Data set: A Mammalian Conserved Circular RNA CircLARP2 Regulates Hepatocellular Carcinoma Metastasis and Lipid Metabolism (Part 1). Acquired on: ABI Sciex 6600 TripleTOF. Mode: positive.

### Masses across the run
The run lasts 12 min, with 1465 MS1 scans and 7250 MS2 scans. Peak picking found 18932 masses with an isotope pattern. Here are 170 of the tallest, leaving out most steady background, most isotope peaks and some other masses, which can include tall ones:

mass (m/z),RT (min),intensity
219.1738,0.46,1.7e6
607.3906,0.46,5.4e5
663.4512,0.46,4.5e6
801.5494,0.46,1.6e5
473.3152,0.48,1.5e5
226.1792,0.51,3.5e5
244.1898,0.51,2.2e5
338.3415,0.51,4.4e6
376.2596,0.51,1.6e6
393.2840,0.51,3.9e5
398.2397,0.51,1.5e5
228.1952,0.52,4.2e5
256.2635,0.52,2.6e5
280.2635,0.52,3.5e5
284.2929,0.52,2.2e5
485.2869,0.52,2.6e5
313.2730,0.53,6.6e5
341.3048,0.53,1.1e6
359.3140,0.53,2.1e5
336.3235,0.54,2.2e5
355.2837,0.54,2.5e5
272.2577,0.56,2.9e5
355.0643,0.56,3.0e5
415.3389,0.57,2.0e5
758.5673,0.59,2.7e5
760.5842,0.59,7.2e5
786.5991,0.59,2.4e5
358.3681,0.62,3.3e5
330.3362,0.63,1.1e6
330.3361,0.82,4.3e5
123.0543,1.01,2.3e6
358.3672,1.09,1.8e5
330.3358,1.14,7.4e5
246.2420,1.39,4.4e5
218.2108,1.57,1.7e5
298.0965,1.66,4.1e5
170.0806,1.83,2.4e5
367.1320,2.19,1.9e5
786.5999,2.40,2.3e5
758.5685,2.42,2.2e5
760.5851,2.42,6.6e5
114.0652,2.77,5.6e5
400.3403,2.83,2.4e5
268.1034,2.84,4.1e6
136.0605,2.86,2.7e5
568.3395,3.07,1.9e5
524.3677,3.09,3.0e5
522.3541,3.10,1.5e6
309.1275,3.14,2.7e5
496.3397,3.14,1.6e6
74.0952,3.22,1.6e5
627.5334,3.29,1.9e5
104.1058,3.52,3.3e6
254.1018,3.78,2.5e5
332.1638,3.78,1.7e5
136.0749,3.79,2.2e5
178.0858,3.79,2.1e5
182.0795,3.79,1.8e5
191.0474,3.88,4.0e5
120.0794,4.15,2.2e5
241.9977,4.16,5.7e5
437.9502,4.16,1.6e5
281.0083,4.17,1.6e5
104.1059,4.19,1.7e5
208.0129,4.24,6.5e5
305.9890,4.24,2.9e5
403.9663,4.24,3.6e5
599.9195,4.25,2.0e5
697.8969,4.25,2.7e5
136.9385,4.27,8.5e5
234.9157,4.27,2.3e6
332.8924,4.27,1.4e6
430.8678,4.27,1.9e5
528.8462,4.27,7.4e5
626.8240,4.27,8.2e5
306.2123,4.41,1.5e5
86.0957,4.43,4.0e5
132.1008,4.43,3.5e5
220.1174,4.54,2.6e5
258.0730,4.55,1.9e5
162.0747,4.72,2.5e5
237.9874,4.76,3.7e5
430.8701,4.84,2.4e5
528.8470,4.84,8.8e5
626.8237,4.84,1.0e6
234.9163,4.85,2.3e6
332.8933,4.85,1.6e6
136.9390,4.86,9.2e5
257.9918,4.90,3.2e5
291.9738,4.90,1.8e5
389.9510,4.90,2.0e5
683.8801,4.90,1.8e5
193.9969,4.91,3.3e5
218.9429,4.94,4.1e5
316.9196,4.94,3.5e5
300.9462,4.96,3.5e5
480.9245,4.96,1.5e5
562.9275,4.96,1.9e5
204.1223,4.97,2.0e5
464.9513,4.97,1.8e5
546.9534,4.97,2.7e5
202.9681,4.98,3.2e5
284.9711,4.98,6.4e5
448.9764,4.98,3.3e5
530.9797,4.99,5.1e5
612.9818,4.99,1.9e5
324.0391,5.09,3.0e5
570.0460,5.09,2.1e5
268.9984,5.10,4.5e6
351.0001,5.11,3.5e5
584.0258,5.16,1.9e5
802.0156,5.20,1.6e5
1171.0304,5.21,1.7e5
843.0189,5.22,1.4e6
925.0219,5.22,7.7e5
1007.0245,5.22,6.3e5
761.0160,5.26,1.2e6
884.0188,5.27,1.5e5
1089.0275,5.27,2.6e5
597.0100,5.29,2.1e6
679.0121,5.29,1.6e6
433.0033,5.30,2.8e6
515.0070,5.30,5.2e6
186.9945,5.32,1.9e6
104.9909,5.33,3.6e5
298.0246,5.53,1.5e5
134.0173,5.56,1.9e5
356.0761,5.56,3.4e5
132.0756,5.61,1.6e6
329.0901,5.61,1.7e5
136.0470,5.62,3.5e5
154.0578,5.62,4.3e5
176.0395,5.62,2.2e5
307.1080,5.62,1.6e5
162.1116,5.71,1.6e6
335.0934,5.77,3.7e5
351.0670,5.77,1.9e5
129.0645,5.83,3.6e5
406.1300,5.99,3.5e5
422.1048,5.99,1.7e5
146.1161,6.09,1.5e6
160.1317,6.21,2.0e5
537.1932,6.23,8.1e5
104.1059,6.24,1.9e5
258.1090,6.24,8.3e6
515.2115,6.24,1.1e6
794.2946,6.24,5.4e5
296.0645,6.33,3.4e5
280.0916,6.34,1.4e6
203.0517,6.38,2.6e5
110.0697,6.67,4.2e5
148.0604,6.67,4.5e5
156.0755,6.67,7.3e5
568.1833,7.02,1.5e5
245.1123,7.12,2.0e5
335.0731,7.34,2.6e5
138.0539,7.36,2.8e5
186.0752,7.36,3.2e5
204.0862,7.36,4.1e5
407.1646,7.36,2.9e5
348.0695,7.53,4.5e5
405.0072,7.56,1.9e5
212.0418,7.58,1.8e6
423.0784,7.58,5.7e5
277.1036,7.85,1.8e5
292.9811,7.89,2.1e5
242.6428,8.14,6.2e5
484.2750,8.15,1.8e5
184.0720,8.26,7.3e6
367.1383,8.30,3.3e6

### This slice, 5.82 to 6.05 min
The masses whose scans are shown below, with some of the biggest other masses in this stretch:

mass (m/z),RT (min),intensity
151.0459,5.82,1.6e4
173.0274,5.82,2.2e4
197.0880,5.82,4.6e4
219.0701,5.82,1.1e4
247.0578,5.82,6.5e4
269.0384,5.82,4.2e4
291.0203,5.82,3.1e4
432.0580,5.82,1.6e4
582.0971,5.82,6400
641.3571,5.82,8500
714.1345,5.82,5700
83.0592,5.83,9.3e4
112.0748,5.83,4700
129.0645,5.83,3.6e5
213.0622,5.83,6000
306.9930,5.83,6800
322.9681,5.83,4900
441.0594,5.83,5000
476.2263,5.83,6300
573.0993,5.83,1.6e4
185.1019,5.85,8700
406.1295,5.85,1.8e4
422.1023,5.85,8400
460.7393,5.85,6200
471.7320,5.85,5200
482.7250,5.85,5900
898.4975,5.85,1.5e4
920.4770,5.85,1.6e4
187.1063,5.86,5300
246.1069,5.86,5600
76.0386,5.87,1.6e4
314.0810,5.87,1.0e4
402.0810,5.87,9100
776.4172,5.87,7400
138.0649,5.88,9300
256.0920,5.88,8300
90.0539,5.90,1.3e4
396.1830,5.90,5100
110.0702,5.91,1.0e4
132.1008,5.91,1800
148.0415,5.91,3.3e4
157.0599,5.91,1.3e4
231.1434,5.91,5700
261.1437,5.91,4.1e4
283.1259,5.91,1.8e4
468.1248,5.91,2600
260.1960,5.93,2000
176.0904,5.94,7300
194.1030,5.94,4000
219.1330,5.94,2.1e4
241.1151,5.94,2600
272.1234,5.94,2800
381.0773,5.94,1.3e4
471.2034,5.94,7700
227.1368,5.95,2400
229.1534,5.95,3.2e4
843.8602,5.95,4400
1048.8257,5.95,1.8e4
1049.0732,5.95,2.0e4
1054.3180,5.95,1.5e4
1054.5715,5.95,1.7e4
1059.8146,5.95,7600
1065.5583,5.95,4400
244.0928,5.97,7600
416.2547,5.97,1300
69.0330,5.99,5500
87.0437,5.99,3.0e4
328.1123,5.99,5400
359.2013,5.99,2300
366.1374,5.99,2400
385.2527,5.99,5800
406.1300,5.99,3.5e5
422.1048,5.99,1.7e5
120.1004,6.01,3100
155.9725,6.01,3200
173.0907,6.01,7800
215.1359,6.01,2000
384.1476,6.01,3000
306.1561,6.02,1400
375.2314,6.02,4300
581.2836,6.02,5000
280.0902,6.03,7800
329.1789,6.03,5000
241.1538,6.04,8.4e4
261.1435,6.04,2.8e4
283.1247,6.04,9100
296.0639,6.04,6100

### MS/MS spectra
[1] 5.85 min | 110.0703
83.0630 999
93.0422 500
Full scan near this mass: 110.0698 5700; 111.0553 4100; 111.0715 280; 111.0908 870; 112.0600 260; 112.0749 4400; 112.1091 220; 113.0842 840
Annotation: Ion formula C5H8N3+; adduct and structure open. A better scan would help confirm this. Much of the strong signal is not assigned to this ion.

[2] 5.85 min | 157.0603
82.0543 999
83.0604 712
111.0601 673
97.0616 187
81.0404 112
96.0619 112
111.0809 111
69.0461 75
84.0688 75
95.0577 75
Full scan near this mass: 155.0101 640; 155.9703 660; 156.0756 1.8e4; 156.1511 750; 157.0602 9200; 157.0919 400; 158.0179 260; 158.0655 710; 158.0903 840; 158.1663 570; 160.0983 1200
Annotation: Tentative composition C6H9N2O3+. This spectrum alone may not be enough to confirm it. Much of the strong signal is not assigned to this ion.

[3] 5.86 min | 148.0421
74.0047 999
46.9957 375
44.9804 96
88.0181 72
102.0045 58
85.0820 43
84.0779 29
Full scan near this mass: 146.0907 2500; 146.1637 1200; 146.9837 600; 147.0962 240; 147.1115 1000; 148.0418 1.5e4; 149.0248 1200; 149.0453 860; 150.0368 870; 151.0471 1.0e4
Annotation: Ion formula C5H10NO2S+; adduct and structure open. Likely class: Carboxylic acids and derivatives.
Peak formulas, by exact mass:
44.9804 CHS+
46.9957 CH3S+
74.0047 C2H4NS+

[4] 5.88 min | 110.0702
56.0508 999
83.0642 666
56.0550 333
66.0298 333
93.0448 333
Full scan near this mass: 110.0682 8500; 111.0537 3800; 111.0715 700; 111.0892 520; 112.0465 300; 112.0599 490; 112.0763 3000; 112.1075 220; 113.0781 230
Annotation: Likely formula C5H7N3 ([M+H]+, ion C5H8N3+). A better scan would help confirm this.
Candidates for C5H7N3 [M+H]+, with the chance of each:
3,4-diaminopyridine, N=c1cc[nH]cc1N (0.28)
5-imino-2H-pyridin-3-amine, N=C1C=NCC(N)=C1 (0.03)
something else (0.69)
Peak formulas, by exact mass:
56.0508 C3H6N+
93.0448 C5H5N2+

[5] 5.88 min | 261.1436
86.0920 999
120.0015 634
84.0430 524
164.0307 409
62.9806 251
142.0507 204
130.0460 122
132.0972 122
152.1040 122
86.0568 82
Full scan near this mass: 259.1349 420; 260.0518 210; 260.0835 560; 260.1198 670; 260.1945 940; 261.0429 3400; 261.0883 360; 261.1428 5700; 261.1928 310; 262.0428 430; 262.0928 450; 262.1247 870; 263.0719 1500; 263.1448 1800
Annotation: Ion formula C11H21N2O5+; adduct and structure open. Much of the strong signal is not assigned to this ion.

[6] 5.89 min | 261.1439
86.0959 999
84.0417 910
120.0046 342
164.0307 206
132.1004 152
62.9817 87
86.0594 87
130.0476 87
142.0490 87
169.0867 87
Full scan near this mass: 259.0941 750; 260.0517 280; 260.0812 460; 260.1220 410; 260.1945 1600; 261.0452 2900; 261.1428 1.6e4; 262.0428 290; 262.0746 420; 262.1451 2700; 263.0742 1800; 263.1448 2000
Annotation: Likely formula C11H20N2O5 ([M+H]+, ion C11H21N2O5+). Likely class: Carboxylic acids and derivatives. A better scan would help confirm this.
Candidates for C11H20N2O5 [M+H]+, with the chance of each:
gamma-Glutamylleucine, CC(C)CC(NC(=O)CCC(N)C(=O)O)C(=O)O (0.25)
gamma-Glu-Ile, CCC(C)C(NC(=O)CCC(N)C(=O)O)C(=O)O (0.12)
Glu-Leu, CC(C)CC(NC(=O)C(N)CCC(=O)O)C(=O)O (0.05)
something else (0.58)
Peak formulas, by exact mass:
86.0594 C4H8NO+
86.0959 C5H12N+
132.1004 C6H14NO2+
142.0490 C6H8NO3+
169.0867 C9H13O3+

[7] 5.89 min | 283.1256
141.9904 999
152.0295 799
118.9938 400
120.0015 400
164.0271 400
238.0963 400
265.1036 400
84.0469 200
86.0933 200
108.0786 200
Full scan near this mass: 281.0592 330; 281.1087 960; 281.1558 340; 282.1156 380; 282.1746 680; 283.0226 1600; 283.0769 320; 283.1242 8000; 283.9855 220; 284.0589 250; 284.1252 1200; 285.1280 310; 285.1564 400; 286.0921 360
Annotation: Comes out with scan 6, and the two masses fit one molecule, C11H20N2O5, as [M+H]+ there and [M+Na]+ here. That would make the ion C11H20N2NaO5+.

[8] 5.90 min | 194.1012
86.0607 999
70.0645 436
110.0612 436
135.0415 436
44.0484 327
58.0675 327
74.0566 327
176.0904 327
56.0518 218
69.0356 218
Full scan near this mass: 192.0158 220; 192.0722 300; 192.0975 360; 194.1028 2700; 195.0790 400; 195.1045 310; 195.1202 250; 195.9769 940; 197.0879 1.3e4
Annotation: Likely formula C7H15NO5 ([M+H]+, ion C7H16NO5+). Likely class: Organooxygen compounds.
Peak formulas, by exact mass:
44.0484 C2H6N+
70.0645 C4H8N+
86.0607 C4H8NO+
110.0612 C6H8NO+
176.0904 C7H14NO4+

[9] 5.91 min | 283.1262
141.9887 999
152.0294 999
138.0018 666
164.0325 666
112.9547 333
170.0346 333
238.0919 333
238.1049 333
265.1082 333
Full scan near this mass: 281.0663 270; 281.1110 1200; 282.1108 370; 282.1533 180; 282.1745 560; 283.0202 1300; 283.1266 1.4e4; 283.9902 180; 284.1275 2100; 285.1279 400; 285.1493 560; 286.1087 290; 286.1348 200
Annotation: Comes out with scan 6, and together they fit one molecule, C11H20N2O5, as [M+H]+ there and [M+Na]+ here. The ion is then C11H20N2NaO5+.
Peak formulas, by exact mass:
238.1049 C10H17NNaO4+

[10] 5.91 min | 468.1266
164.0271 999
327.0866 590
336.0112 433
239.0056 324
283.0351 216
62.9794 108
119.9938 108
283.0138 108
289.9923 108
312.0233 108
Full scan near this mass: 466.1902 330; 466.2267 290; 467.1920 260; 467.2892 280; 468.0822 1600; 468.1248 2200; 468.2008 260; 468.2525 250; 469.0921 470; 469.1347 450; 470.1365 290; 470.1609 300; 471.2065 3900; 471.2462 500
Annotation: No confident formula. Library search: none. The spectrum may be mixed.

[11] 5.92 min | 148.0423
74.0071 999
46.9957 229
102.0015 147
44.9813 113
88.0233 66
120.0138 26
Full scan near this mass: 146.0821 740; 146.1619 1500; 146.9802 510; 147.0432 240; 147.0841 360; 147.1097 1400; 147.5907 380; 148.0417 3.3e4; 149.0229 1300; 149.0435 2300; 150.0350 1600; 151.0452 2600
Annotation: Likely formula C5H9NO2S ([M+H]+, ion C5H10NO2S+). Likely class: Carboxylic acids and derivatives.
Peak formulas, by exact mass:
46.9957 CH3S+
74.0071 C2H4NS+
102.0015 C3H4NOS+

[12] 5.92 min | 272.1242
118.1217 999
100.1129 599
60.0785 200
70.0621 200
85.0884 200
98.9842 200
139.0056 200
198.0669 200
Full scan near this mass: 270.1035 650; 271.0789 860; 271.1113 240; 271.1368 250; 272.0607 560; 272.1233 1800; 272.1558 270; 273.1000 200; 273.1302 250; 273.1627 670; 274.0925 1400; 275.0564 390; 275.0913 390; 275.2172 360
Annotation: Tentative composition C9H23NO6P+. Likely class: Glycerophospholipids. A better scan would help confirm this.
Peak formulas, by exact mass:
98.9842 H4O4P+
100.1129 C6H14N+
118.1217 C6H16NO+

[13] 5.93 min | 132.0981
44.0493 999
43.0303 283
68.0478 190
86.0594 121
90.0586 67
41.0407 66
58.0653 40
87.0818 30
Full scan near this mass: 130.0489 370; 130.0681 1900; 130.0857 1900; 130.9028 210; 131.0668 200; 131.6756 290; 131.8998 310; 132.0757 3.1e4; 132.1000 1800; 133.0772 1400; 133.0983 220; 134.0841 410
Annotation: Elutes with scan 6, whose fragments include this mass, so it may be a piece formed before the scan. Without that clue: Small ions: 86.0594 C4H8NO+. No confident formula. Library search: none. The spectrum may be mixed.

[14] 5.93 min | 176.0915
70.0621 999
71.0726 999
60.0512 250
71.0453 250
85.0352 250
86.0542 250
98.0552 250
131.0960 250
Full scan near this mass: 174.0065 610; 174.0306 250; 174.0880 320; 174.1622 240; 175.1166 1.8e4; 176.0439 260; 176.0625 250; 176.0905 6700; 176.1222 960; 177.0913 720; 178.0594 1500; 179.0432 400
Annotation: Elutes with scan 8, whose fragments include this mass, so it may be a piece formed before the scan. Without that clue: Tentative composition C7H14NO4+. A better scan would help confirm this.

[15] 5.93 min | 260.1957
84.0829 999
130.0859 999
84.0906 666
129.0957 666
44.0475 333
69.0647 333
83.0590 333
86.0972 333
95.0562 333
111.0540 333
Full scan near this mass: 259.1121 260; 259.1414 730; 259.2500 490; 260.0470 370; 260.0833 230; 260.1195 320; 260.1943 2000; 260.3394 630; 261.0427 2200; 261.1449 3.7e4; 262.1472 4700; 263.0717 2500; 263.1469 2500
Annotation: Tentative composition C12H26N3O3+. This spectrum alone may not be enough to confirm it. Much of the strong signal is not assigned to this ion.

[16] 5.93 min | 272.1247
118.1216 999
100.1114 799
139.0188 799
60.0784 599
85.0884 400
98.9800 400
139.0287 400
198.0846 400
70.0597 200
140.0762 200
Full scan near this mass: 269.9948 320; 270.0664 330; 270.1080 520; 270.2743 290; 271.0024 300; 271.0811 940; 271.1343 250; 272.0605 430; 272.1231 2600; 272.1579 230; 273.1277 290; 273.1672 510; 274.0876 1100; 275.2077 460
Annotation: Tentative composition C9H23NO6P+. Likely class: Glycerophospholipids. A better scan would help confirm this.
Peak formulas, by exact mass:
100.1114 C6H14N+
118.1216 C6H16NO+

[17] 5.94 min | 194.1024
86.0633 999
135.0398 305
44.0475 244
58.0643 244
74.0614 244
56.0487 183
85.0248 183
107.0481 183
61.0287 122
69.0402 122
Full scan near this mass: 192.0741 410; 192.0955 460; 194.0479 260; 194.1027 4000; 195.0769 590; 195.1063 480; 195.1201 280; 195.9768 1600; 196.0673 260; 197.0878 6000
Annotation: Tentative composition C7H16NO5+. Much of the strong signal is not assigned to this ion.

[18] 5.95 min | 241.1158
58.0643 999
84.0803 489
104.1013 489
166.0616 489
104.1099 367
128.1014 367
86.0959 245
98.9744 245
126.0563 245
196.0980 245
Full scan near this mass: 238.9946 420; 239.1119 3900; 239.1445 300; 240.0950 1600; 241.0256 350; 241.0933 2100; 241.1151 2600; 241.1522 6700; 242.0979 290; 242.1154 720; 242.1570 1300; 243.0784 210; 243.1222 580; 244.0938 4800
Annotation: Ion formula C9H18N2NaO4+; adduct and structure open. Another ion of the same compound would help confirm this. The spectrum may be mixed.

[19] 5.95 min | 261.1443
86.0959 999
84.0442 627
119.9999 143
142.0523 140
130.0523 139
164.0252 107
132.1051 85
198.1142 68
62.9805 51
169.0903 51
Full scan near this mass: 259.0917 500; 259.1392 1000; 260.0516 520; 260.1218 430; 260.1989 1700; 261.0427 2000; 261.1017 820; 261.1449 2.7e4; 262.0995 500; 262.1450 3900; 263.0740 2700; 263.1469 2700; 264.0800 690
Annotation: Likely gamma-Glutamylleucine, CC(C)CC(NC(=O)CCC(N)C(=O)O)C(=O)O or a close isomer (C11H20N2O5, [M+H]+). Likely class: Carboxylic acids and derivatives.
Candidates for C11H20N2O5 [M+H]+, with the chance of each:
gamma-Glutamylleucine, CC(C)CC(NC(=O)CCC(N)C(=O)O)C(=O)O (0.46)
gamma-Glu-Ile, CCC(C)C(NC(=O)CCC(N)C(=O)O)C(=O)O (0.05)
CC(C)CC(NC(CCC(N)=O)C(=O)O)C(=O)O (0.04)
Glu-Leu, CC(C)CC(NC(=O)C(N)CCC(=O)O)C(=O)O (0.03)
something else (0.42)
Peak formulas, by exact mass:
84.0442 C4H6NO+
86.0959 C5H12N+

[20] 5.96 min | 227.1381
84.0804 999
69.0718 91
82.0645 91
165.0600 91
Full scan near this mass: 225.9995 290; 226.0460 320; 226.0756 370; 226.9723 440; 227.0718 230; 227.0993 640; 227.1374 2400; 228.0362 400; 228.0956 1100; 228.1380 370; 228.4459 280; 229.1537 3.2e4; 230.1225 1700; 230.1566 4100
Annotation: Tentative composition C11H19N2O3+.
Candidates for C11H18N2O3 [M+H]+, with the chance of each:
CC1(O)CC(NN2CCCCC2)=C(O)C1=O (0.12)
something else (0.88)
Peak formulas, by exact mass:
82.0645 C5H8N+
84.0804 C5H10N+

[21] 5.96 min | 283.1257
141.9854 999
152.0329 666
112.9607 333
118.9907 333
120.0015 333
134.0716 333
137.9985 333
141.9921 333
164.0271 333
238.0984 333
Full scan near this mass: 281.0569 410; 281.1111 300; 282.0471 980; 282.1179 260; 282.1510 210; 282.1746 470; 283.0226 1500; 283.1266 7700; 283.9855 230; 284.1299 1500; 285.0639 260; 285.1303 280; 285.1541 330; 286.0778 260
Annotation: Comes out with scan 19, and together they fit one molecule, C11H20N2O5, as [M+H]+ there and [M+Na]+ here. The ion is then C11H20N2NaO5+.

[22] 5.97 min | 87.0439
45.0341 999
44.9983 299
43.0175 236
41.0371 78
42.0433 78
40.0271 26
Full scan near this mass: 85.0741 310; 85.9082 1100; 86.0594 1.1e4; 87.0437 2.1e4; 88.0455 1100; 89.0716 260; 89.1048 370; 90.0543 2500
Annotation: Likely formula C4H6O2 ([M+H]+, ion C4H7O2+).
Candidates for C4H6O2 [M+H]+, with the chance of each:
beta-Butyrolactone, CC1CC(=O)O1 (0.22)
Crotonic acid, CC=CC(=O)O (0.07)
CC(=O)C(C)=O (0.03)
Vinyl acetate, C=COC(C)=O (0.03)
something else (0.65)
Peak formulas, by exact mass:
41.0371 C3H5+
43.0175 C2H3O+
44.9983 CHO2+
45.0341 C2H5O+

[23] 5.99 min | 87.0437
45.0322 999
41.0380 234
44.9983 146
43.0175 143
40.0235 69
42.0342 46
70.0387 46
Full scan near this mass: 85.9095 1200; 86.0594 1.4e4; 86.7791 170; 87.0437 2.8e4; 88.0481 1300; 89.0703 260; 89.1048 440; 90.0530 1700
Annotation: Ion formula C4H7O2+; adduct and structure open.
Peak formulas, by exact mass:
41.0380 C3H5+
43.0175 C2H3O+
44.9983 CHO2+
45.0322 C2H5O+

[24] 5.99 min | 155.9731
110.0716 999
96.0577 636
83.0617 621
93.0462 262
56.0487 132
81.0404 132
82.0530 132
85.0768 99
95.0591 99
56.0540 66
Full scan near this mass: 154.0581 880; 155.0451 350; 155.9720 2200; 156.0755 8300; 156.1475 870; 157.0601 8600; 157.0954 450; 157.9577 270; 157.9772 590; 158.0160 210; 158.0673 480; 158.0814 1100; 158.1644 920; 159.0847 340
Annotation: No confident formula. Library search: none. The spectrum may be mixed.

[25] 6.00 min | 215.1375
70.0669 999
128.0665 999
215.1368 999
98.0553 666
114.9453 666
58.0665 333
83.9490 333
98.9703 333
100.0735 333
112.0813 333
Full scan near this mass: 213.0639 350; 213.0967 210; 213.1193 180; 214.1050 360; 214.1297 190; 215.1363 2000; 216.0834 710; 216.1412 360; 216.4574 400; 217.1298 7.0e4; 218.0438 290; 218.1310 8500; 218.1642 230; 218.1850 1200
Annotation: Tentative composition C10H19N2O3+. A better scan would help confirm this. Much of the strong signal is not assigned to this ion.

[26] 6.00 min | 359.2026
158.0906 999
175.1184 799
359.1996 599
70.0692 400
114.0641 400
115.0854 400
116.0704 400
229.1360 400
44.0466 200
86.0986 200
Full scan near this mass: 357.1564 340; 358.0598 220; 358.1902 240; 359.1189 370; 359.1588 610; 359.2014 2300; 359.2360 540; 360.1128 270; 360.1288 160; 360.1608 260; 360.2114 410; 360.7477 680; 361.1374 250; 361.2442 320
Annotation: Small ions: 116.0704 C5H10NO2+, 115.0854 C5H11N2O+. No confident formula. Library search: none.

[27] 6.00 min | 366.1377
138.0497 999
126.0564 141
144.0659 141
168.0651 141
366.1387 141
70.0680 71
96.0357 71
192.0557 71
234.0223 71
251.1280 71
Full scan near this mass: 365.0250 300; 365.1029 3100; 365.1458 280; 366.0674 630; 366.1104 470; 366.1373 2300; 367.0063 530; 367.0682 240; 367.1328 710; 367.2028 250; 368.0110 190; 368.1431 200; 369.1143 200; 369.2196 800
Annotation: Ion formula C14H24NO10+; adduct and structure open. A better scan would help confirm this. Much of the strong signal is not assigned to this ion.

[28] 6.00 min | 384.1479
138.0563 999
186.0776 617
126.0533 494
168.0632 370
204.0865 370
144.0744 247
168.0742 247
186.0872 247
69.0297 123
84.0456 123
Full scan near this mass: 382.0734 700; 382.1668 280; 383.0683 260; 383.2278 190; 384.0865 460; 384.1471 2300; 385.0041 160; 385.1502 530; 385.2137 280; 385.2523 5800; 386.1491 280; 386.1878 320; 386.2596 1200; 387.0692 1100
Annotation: Ion formula C14H26NO11+; adduct and structure open. A better scan would help confirm this.

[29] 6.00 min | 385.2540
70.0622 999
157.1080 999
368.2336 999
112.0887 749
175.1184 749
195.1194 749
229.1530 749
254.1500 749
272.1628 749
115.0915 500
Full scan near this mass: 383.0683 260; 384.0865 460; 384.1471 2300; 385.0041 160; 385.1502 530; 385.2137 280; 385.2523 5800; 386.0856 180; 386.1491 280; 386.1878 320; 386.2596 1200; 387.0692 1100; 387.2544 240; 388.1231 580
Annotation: Tentative composition C17H33N6O4+. A better scan would help confirm this.
Candidates for C17H32N6O4 [M+H]+, with the chance of each:
leucylprolylarginine, CC(C)CC(N)C(=O)N1CCCC1C(=O)NC(CCCN=C(N)N)C(=O)O (0.05)
Pro-Arg-Ile, CCC(C)C(NC(=O)C(CCCN=C(N)N)NC(=O)C1CCCN1)C(=O)O (0.04)
Pro-Leu-Arg, CC(C)CC(NC(=O)C1CCCN1)C(=O)NC(CCCN=C(N)N)C(=O)O (0.04)
Ile-Pro-Arg, CCC(C)C(N)C(=O)N1CCCC1C(=O)NC(CCCN=C(N)N)C(=O)O (0.03)
something else (0.84)
Peak formulas, by exact mass:
157.1080 C6H13N4O+
175.1184 C6H15N4O2+
254.1500 C12H20N3O3+

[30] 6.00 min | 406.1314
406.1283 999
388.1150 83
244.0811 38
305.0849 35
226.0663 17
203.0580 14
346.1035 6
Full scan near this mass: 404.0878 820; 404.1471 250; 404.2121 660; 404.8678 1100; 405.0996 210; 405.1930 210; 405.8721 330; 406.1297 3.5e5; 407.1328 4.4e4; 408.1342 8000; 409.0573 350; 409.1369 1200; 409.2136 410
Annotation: Appears at about the same time as scan 28, and together they fit one molecule, C14H25NO11, as [M+H]+ there and [M+Na]+ here. The ion is then C14H25NNaO11+.
Peak formulas, by exact mass:
226.0663 C8H13NNaO5+
244.0811 C10H14NO6+
406.1283 C14H25NNaO11+ (precursor)

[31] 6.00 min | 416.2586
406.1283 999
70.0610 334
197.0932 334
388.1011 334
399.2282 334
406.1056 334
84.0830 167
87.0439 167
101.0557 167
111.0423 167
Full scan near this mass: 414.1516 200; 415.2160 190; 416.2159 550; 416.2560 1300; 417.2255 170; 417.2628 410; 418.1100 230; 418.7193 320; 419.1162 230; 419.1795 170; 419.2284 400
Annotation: Small ions: 87.0439 C4H7O2+. No confident formula. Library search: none. The spectrum may be mixed.

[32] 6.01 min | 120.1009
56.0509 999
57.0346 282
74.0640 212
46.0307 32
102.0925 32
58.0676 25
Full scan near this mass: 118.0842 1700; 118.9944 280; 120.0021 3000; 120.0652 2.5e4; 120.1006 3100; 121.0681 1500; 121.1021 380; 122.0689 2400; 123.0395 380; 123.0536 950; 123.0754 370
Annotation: Likely formula C5H13NO2 ([M+H]+, ion C5H14NO2+). A better scan would help confirm this. The spectrum may be mixed.
Candidates for C5H13NO2 [M+H]+, with the chance of each:
2-(ethylamino)propane-1,1-diol, CCNC(C)C(O)O (0.31)
something else (0.69)
Peak formulas, by exact mass:
56.0509 C3H6N+
57.0346 C3H5O+

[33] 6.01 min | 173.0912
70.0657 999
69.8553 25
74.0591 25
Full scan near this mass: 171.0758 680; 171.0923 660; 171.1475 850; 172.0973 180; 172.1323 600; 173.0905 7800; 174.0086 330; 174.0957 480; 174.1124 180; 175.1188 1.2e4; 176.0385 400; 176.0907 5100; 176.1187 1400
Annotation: Likely formula C7H12N2O3 ([M+H]+, ion C7H13N2O3+). Likely class: Carboxylic acids and derivatives. A better scan would help confirm this.
Candidates for C7H12N2O3 [M+H]+, with the chance of each:
H-pro-gly-oh, O=C(O)CNC(=O)C1CCCN1 (0.11)
something else (0.89)
Peak formulas, by exact mass:
70.0657 C4H8N+

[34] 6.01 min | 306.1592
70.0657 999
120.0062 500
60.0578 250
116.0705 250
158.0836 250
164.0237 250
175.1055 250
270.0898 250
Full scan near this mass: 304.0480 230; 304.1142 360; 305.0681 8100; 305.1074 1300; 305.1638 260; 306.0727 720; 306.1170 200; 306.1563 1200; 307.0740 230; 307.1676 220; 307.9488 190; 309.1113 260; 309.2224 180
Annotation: Small ions: 116.0705 C5H10NO2+, 70.0657 C4H8N+. Possible markers: 70.0657 (proline immonium). No confident formula. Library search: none.

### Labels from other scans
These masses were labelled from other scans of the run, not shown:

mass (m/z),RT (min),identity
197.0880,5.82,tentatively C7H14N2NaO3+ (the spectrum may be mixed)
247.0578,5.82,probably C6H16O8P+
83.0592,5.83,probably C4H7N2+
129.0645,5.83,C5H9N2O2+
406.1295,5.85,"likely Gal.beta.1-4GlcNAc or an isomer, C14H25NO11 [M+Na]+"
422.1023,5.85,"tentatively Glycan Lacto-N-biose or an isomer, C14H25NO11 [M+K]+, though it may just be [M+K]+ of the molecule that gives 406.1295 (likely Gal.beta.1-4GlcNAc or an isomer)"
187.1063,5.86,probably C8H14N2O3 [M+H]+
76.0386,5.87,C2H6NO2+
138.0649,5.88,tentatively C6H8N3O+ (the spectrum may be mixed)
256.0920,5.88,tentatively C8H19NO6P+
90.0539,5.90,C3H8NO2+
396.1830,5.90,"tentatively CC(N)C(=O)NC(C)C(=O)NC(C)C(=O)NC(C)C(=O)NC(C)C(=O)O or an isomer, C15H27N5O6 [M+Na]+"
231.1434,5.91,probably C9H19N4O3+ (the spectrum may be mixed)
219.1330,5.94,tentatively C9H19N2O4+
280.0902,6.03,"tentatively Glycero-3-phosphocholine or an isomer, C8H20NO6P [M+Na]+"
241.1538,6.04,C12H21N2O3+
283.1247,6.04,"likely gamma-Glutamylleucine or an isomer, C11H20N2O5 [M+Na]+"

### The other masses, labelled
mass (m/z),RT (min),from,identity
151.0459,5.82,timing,probably [M+Na]+ of the molecule that gives 129.0645 (C5H8N2O2)
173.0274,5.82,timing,probably [M+2Na-H]+ of the molecule that gives 129.0645 (C5H8N2O2)
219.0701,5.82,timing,probably [M+2Na-H]+ of the molecule that gives 197.0880 (tentatively C7H14N2O3)
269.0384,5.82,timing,probably [M+Na]+ of the molecule that gives 247.0578 (C6H15O8P)
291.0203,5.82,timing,probably [M+2Na-H]+ of the molecule that gives 247.0578 (C6H15O8P)
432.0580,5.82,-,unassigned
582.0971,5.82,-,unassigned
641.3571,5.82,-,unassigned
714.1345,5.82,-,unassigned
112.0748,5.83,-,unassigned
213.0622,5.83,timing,probably [M+K]+ of the molecule that gives 197.0880 (tentatively C7H14N2O3)
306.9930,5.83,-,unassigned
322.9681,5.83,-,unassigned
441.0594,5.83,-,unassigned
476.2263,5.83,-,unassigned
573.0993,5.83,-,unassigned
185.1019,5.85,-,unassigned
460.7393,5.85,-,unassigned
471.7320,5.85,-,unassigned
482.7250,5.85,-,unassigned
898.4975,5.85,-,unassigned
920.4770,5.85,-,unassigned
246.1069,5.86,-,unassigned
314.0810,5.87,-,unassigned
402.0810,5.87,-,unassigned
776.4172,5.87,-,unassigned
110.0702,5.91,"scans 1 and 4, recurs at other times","probably C5H7N3 [M+H]+ (perhaps background, or a peak's tail)"
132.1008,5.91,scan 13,unassigned
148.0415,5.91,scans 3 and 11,probably C5H9NO2S [M+H]+
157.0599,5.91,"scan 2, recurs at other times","tentatively C6H9N2O3+ (the spectrum may be mixed) (perhaps background, or a peak's tail)"
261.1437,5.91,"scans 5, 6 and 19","likely gamma-Glutamylleucine or an isomer, C11H20N2O5 [M+H]+"
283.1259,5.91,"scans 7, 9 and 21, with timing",probably [M+Na]+ of the molecule that gives 261.1437 (likely gamma-Glutamylleucine or an isomer)
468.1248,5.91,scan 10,unassigned
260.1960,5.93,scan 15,tentatively C12H26N3O3+ (the spectrum may be mixed)
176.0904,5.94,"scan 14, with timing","C7H14NO4+, probably an in-source fragment of the molecule that gives 194.1030 (C7H15NO5)"
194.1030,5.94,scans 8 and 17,probably C7H15NO5 [M+H]+
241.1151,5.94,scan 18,probably C9H18N2NaO4+ (the spectrum may be mixed)
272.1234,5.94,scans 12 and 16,tentatively C9H23NO6P+
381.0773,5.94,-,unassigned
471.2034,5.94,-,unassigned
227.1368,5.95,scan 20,tentatively C11H19N2O3+
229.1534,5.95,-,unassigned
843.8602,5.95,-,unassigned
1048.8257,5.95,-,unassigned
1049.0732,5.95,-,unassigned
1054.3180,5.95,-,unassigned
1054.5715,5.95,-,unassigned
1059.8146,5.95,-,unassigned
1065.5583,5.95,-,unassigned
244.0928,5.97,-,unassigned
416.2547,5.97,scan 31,unassigned
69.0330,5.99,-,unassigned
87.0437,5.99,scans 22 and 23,probably C4H6O2 [M+H]+
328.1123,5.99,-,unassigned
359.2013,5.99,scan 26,unassigned
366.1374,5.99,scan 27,probably C14H24NO10+ (the spectrum may be mixed)
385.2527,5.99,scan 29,tentatively C17H33N6O4+
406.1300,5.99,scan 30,"C14H25NNaO11+, which with 384.1476 and 422.1048 fits [M+Na]+ of C14H25NO11"
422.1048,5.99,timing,probably [M+K]+ of the molecule that gives 406.1300 (C14H25NO11)
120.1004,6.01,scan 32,probably C5H13NO2 [M+H]+ (the spectrum may be mixed)
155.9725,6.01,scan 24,unassigned
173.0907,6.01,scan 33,probably C7H12N2O3 [M+H]+
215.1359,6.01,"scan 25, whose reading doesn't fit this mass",unassigned
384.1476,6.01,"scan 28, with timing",probably [M+H]+ of the molecule that gives 406.1300 (C14H25NO11)
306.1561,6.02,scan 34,unassigned
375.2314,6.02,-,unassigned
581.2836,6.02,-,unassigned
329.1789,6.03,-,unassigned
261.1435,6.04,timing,probably [M+H]+ of the molecule that gives 283.1247 (likely gamma-Glutamylleucine or an isomer)
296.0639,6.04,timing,probably [M+K]+ of the molecule that gives 280.0902 (tentatively Glycero-3-phosphocholine or an isomer)

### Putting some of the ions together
- At 5.82 min, 3 masses probably come from one molecule, C6H15O8P: 247.0578 [M+H]+, 269.0384 [M+Na]+ and 291.0203 [M+2Na-H]+.
- At 5.82 min, 3 masses probably come from one molecule, C7H14N2O3: 197.0880 [M+Na]+, 213.0622 [M+K]+ and 219.0701 [M+2Na-H]+.
- At 5.83 min, 3 masses probably come from one molecule, C5H8N2O2: 129.0645 [M+H]+, 151.0459 [M+Na]+ and 173.0274 [M+2Na-H]+.
- At 5.91 min, 2 masses probably come from one molecule, likely gamma-Glutamylleucine or an isomer (C11H20N2O5): 261.1437 [M+H]+ and 283.1259 [M+Na]+.
- At 5.94 min, 2 masses probably come from one molecule, C7H15NO5: 194.1030 [M+H]+ and 176.0904 fragment.
- At 5.99 min, 3 masses probably come from one molecule, C14H25NO11: 406.1300 [M+Na]+, 384.1476 [M+H]+ and 422.1048 [M+K]+.
- At 6.03 min, 2 masses probably come from one molecule, tentatively Glycero-3-phosphocholine or an isomer (C8H20NO6P): 280.0902 [M+Na]+ and 296.0639 [M+K]+.
- At 6.04 min, 2 masses probably come from one molecule, likely gamma-Glutamylleucine or an isomer (C11H20N2O5): 283.1247 [M+Na]+ and 261.1435 [M+H]+.